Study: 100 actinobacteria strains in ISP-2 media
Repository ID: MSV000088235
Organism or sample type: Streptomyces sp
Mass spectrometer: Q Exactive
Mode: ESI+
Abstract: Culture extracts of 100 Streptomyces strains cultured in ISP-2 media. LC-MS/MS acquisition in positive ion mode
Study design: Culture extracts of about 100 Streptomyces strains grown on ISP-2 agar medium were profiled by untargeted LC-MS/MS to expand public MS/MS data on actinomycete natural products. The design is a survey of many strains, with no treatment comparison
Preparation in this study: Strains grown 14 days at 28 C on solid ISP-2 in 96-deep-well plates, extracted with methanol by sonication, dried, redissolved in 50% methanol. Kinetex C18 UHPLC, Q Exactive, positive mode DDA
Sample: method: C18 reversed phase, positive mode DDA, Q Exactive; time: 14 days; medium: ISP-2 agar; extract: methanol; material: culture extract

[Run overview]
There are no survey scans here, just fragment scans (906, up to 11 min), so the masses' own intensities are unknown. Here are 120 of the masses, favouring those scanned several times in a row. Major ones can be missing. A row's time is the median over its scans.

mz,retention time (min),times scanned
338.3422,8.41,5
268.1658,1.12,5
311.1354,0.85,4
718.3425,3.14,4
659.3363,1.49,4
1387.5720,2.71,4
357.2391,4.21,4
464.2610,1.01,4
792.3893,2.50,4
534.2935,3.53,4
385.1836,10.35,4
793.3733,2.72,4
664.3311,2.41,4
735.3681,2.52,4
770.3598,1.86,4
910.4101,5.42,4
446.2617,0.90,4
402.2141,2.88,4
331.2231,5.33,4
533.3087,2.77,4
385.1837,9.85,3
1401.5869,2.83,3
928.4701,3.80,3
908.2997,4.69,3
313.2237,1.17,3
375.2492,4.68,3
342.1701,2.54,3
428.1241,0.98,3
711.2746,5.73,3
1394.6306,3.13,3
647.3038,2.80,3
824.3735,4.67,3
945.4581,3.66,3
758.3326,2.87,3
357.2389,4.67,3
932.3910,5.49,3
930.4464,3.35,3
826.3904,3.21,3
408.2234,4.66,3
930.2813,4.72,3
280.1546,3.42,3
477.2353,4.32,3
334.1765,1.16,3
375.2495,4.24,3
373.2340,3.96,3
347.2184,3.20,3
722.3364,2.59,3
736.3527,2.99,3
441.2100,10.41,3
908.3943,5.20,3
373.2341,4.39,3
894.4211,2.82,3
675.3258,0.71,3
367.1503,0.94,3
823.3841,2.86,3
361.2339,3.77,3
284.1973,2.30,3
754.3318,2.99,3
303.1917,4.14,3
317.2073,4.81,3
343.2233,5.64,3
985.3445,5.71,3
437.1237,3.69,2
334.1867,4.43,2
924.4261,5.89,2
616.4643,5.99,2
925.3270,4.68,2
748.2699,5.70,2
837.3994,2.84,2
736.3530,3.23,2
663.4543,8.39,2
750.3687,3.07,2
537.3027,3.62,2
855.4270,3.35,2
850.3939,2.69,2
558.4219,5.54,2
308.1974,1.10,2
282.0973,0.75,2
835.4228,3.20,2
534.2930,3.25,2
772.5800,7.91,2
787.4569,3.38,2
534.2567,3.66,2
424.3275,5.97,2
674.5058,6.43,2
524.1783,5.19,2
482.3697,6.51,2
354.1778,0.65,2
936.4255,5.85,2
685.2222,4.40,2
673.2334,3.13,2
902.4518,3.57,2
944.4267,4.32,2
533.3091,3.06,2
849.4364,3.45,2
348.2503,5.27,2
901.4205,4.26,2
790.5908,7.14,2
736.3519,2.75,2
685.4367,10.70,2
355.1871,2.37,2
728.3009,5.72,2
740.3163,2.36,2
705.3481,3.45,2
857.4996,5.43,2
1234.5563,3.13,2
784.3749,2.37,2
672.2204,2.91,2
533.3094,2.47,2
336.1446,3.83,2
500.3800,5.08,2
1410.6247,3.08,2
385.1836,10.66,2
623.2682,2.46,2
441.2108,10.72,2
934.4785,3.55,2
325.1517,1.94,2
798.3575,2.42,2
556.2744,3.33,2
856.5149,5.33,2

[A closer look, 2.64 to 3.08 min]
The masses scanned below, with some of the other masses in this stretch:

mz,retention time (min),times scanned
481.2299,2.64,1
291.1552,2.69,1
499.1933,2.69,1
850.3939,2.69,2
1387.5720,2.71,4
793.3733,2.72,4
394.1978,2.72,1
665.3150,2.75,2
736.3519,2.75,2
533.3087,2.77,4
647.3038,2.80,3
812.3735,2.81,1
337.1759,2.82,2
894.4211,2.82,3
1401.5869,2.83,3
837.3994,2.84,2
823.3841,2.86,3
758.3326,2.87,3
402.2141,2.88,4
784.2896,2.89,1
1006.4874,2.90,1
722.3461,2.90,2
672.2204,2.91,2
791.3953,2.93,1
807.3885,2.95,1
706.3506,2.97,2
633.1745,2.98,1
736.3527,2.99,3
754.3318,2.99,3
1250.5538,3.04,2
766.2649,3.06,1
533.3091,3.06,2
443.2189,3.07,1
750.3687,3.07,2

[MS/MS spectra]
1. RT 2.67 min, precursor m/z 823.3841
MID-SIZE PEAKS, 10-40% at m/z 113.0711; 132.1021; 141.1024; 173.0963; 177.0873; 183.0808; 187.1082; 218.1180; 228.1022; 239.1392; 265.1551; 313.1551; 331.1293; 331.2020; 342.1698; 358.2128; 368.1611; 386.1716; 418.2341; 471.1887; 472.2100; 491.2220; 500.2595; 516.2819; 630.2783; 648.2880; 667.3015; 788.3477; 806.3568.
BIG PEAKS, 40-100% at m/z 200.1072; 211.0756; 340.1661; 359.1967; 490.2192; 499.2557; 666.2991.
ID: Best ion formula, uncertain: C36H55N8O14+. Another ion of the same compound would help confirm this.
Fragment ions: 806.3568 C36H52N7O14+ | 788.3477 C36H50N7O13+ | 648.2880 C30H42N5O11+ | 490.2192 C24H32N3O8+ | 358.2128 C20H28N3O3+ | 340.1661 C19H22N3O3+ | 331.2020 C19H27N2O3+ | 313.1551 C18H21N2O3+ | 265.1551 C14H21N2O3+ | 239.1392 C12H19N2O3+ | 228.1022 C14H14NO2+ | 218.1180 C13H16NO2+ | 211.0756 C14H11O2+ | 200.1072 C13H14NO+ | 187.1082 C8H15N2O3+ | 183.0808 C13H11O+ | 177.0873 C6H13N2O4+ | 173.0963 C12H13O+ | 141.1024 C7H13N2O+ | 132.1021 C6H14NO2+ | 113.0711 C5H9N2O+

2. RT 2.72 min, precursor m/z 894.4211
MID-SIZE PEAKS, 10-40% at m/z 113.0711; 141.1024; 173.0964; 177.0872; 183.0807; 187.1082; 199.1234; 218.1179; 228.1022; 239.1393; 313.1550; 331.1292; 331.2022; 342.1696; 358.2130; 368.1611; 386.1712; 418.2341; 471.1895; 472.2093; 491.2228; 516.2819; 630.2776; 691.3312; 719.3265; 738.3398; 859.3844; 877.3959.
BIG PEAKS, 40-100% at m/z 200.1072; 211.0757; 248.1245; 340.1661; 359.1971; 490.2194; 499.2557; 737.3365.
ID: Mass differences fit NH3 to 877.3959, H2O + NH3 to 859.3844. By mass alone: 141.1024 C7H13N2O+, 113.0711 C5H9N2O+.

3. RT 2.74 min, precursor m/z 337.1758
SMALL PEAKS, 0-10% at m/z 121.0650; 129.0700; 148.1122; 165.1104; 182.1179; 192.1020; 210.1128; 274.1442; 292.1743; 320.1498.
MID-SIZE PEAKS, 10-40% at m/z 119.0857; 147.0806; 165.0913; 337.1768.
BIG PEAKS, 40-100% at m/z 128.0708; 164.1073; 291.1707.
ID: C17H25N2O5+; most likely C17H24N2O5 as [M+H]+. No structure assigned. Likely class: Carboxylic acids and derivatives.
Fragment ions: 337.1768 precursor | 320.1498 C17H22NO5+ | 291.1707 C16H23N2O3+ | 274.1442 C16H20NO3+ | 210.1128 C11H16NO3+ | 192.1020 C11H14NO2+ | 182.1179 C10H16NO2+ | 165.0913 C10H13O2+ | 164.1073 C10H14NO+ | 148.1122 C10H14N+ | 147.0806 C10H11O+ | 129.0700 C10H9+ | 128.0708 C6H10NO2+ | 121.0650 C8H9O+ | 119.0857 C9H11+

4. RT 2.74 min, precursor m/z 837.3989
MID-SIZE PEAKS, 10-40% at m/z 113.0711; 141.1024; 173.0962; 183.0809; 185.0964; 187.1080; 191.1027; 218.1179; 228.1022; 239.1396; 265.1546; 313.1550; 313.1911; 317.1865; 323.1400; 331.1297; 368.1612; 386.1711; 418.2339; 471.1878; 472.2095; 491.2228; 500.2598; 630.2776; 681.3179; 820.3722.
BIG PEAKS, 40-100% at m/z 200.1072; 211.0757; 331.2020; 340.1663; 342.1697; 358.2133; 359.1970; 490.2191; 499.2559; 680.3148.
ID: Mass differences fit NH3 to 820.3722. By mass alone: 141.1024 C7H13N2O+, 113.0711 C5H9N2O+.

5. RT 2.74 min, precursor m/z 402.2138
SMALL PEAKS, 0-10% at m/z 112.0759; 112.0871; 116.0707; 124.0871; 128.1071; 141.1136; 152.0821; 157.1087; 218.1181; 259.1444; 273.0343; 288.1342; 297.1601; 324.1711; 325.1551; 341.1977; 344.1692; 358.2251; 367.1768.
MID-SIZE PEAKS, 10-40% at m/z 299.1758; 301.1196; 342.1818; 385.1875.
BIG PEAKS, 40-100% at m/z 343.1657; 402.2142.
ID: C20H28N5O4+; most likely C20H27N5O4 as [M+H]+. No structure assigned.
Fragment ions: 402.2142 precursor | 385.1875 C20H25N4O4+ | 367.1768 C20H23N4O3+ | 358.2251 C19H28N5O2+ | 343.1657 C19H23N2O4+ | 342.1818 C19H24N3O3+ | 341.1977 C19H25N4O2+ | 325.1551 C19H21N2O3+ | 324.1711 C19H22N3O2+ | 301.1196 C16H17N2O4+ | 299.1758 C18H23N2O2+ | 297.1601 C18H21N2O2+ | 288.1342 C15H18N3O3+ | 259.1444 C15H19N2O2+ | 218.1181 C13H16NO2+ | 157.1087 C6H13N4O+ | 152.0821 C7H10N3O+ | 141.1136 C6H13N4+ | 128.1071 C7H14NO+ | 124.0871 C6H10N3+ | 116.0707 C5H10NO2+ | 112.0871 C5H10N3+ | 112.0759 C6H10NO+

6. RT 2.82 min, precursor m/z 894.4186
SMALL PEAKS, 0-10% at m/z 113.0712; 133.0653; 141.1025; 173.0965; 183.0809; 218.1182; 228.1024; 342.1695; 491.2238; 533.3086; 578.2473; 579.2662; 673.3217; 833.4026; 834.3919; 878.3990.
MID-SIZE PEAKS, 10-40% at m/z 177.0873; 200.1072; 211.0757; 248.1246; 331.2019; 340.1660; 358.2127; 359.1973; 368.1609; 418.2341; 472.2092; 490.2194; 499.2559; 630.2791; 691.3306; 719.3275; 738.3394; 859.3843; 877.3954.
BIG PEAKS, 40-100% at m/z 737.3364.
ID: Mass differences fit NH3 to 877.3954, H2O + NH3 to 859.3843. By mass alone: 141.1025 C7H13N2O+, 113.0712 C5H9N2O+.

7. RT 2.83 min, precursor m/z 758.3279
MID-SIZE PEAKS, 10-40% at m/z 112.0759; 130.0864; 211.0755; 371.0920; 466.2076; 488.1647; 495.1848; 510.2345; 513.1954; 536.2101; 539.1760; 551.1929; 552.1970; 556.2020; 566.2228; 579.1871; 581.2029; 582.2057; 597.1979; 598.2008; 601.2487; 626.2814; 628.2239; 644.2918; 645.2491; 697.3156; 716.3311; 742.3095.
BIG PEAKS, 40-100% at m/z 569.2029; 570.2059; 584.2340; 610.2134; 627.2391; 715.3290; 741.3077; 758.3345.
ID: By mass alone: 130.0864 C6H12NO2+, 112.0759 C6H10NO+.

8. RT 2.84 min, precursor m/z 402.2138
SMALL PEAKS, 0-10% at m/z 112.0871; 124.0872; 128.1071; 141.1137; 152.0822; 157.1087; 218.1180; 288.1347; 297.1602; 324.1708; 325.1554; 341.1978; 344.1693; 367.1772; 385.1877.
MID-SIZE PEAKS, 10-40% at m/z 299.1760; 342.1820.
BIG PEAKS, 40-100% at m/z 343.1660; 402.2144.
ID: C20H28N5O4+; most likely C20H27N5O4 as [M+H]+. No structure assigned.
Fragment ions: 402.2144 precursor | 385.1877 C20H25N4O4+ | 367.1772 C20H23N4O3+ | 343.1660 C19H23N2O4+ | 342.1820 C19H24N3O3+ | 341.1978 C19H25N4O2+ | 325.1554 C19H21N2O3+ | 324.1708 C19H22N3O2+ | 299.1760 C18H23N2O2+ | 297.1602 C18H21N2O2+ | 288.1347 C15H18N3O3+ | 218.1180 C13H16NO2+ | 157.1087 C6H13N4O+ | 152.0822 C7H10N3O+ | 141.1137 C6H13N4+ | 128.1071 C7H14NO+ | 124.0872 C6H10N3+ | 112.0871 C5H10N3+

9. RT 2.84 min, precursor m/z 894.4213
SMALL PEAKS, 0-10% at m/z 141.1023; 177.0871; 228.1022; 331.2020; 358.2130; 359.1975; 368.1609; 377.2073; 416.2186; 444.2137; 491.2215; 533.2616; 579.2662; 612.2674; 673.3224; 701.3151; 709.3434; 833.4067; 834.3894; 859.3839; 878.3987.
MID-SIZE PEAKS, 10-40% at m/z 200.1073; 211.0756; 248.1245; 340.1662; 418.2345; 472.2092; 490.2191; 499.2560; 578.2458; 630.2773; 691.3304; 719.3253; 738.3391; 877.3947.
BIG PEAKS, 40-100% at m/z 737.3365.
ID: Mass differences fit NH3 to 877.3947. By mass alone: 141.1023 C7H13N2O+.

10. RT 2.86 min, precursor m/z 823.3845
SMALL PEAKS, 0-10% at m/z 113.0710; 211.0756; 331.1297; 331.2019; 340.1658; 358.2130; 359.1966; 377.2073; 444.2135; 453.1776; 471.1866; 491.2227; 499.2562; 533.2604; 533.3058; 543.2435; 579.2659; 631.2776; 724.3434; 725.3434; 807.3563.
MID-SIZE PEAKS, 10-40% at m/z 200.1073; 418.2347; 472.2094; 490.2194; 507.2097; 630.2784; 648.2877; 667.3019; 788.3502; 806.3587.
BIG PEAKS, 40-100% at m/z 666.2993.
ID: Mass differences fit NH3 to 806.3587, H2O + NH3 to 788.3502.

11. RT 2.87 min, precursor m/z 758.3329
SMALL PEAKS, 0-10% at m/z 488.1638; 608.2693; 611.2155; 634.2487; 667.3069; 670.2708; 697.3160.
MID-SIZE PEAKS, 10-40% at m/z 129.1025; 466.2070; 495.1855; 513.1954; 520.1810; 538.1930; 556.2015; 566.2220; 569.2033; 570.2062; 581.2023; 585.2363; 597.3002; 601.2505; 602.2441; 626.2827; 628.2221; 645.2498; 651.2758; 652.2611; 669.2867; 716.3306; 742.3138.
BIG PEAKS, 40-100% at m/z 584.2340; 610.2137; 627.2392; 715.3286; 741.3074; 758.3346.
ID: Best ion formula, uncertain: C34H45N11NaO8+.
Fragment ions: 758.3346 precursor | 741.3074 C34H42N10NaO8+ | 715.3286 C33H44N10NaO7+ | 697.3160 C33H42N10NaO6+ | 628.2221 C28H31N9NaO7+ | 129.1025 C6H13N2O+

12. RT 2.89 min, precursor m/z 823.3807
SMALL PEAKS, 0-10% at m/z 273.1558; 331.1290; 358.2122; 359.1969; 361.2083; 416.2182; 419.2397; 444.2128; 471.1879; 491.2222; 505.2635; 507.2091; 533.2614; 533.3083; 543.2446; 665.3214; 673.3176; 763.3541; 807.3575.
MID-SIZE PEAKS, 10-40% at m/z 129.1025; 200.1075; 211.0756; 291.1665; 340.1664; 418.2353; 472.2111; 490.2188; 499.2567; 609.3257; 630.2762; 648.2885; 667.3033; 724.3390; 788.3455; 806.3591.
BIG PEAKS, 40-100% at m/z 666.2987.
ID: Best ion formula, uncertain: C34H56N8NaO14+. Another ion of the same compound would help confirm this.
Fragment ions: 211.0756 C14H11O2+ | 200.1075 C13H14NO+ | 129.1025 C6H13N2O+

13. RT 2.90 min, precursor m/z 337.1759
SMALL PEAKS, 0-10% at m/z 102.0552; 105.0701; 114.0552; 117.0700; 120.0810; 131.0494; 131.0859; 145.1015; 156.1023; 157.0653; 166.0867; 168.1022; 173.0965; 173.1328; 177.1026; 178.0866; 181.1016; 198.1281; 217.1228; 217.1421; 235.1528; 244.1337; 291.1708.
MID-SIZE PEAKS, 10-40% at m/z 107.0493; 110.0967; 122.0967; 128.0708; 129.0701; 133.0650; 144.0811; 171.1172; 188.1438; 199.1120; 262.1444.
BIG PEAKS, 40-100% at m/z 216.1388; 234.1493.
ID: C17H25N2O5+; most likely C17H24N2O5 as [M+H]+. No structure assigned.
Fragment ions: 291.1708 C16H23N2O3+ | 262.1444 C15H20NO3+ | 244.1337 C15H18NO2+ | 234.1493 C14H20NO2+ | 217.1228 C14H17O2+ | 216.1388 C14H18NO+ | 199.1120 C14H15O+ | 198.1281 C14H16N+ | 188.1438 C13H18N+ | 181.1016 C14H13+ | 178.0866 C10H12NO2+ | 177.1026 C10H13N2O+ | 173.1328 C13H17+ | 173.0965 C12H13O+ | 171.1172 C13H15+ | 168.1022 C9H14NO2+ | 166.0867 C9H12NO2+ | 157.0653 C11H9O+ | 156.1023 C8H14NO2+ | 145.1015 C11H13+ | 144.0811 C10H10N+ | 133.0650 C9H9O+ | 131.0859 C10H11+ | 131.0494 C9H7O+ | 129.0701 C10H9+ | 128.0708 C6H10NO2+ | 122.0967 C8H12N+ | 120.0810 C8H10N+ | 117.0700 C9H9+ | 114.0552 C5H8NO2+ | 110.0967 C7H12N+ | 107.0493 C7H7O+ | 105.0701 C8H9+ | 102.0552 C4H8NO2+

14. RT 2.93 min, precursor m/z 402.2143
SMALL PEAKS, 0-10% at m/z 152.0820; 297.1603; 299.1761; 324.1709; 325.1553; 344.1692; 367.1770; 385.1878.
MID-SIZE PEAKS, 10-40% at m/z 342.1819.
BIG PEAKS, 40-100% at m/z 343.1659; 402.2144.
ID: C20H28N5O4+; most likely C20H27N5O4 as [M+H]+. No structure assigned.
Fragment ions: 402.2144 precursor | 385.1878 C20H25N4O4+ | 367.1770 C20H23N4O3+ | 343.1659 C19H23N2O4+ | 342.1819 C19H24N3O3+ | 325.1553 C19H21N2O3+ | 324.1709 C19H22N3O2+ | 299.1761 C18H23N2O2+ | 297.1603 C18H21N2O2+ | 152.0820 C7H10N3O+

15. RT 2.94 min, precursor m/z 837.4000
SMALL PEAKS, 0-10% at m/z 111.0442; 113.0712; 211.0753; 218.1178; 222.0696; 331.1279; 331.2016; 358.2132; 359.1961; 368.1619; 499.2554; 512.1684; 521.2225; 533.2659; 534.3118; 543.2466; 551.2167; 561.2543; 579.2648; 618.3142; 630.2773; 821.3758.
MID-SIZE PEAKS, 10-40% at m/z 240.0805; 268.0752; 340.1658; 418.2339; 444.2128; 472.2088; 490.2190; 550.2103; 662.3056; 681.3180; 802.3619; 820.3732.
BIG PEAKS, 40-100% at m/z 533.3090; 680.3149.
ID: Mass differences fit NH3 to 820.3732, H2O + NH3 to 802.3619. By mass alone: 113.0712 C5H9N2O+, 111.0442 C6H7O2+.

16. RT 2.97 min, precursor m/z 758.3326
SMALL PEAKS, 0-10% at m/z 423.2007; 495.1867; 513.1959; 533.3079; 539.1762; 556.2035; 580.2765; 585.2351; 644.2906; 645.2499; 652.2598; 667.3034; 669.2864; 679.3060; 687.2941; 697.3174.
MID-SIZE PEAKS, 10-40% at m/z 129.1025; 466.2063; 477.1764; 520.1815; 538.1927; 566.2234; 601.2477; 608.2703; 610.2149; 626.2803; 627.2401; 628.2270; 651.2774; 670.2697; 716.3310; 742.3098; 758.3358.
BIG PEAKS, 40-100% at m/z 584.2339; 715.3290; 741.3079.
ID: Best ion formula, uncertain: C34H45N11NaO8+.
Fragment ions: 758.3358 precursor | 741.3079 C34H42N10NaO8+ | 715.3290 C33H44N10NaO7+ | 697.3174 C33H42N10NaO6+ | 687.2941 C31H40N10NaO7+ | 679.3060 C33H40N10NaO5+ | 129.1025 C6H13N2O+

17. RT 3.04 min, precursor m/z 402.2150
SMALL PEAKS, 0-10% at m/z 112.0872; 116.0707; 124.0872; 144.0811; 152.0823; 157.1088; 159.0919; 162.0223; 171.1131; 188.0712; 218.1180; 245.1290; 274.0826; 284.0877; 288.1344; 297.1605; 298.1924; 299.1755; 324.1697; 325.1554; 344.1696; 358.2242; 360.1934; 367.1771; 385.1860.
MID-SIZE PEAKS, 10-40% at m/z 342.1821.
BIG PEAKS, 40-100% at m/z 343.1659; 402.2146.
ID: C20H28N5O4+; most likely C20H27N5O4 as [M+H]+. No structure assigned.
Fragment ions: 402.2146 precursor | 385.1860 C20H25N4O4+ | 367.1771 C20H23N4O3+ | 360.1934 C19H26N3O4+ | 358.2242 C19H28N5O2+ | 343.1659 C19H23N2O4+ | 342.1821 C19H24N3O3+ | 325.1554 C19H21N2O3+ | 324.1697 C19H22N3O2+ | 299.1755 C18H23N2O2+ | 298.1924 C18H24N3O+ | 297.1605 C18H21N2O2+ | 288.1344 C15H18N3O3+ | 274.0826 C13H12N3O4+ | 245.1290 C14H17N2O2+ | 218.1180 C13H16NO2+ | 188.0712 C11H10NO2+ | 171.1131 C8H15N2O2+ | 159.0919 C10H11N2+ | 157.1088 C6H13N4O+ | 152.0823 C7H10N3O+ | 144.0811 C10H10N+ | 124.0872 C6H10N3+ | 116.0707 C5H10NO2+ | 112.0872 C5H10N3+

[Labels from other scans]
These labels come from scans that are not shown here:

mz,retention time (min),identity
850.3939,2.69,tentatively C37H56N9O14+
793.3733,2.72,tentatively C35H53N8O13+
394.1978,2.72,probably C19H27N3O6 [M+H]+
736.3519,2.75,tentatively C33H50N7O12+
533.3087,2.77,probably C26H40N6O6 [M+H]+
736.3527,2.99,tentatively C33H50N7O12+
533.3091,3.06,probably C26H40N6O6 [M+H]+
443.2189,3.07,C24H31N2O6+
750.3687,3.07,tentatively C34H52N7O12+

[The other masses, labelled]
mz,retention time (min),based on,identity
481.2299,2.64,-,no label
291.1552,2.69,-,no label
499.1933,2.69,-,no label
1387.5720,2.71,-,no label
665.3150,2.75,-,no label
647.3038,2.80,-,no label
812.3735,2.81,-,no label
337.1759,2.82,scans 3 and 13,probably C17H24N2O5 [M+H]+
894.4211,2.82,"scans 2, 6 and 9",no label
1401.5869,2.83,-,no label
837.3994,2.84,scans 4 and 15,no label
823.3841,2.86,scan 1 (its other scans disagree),tentatively C36H55N8O14+
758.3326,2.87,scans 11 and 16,tentatively C34H45N11NaO8+
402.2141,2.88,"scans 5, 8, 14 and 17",probably C20H27N5O4 [M+H]+
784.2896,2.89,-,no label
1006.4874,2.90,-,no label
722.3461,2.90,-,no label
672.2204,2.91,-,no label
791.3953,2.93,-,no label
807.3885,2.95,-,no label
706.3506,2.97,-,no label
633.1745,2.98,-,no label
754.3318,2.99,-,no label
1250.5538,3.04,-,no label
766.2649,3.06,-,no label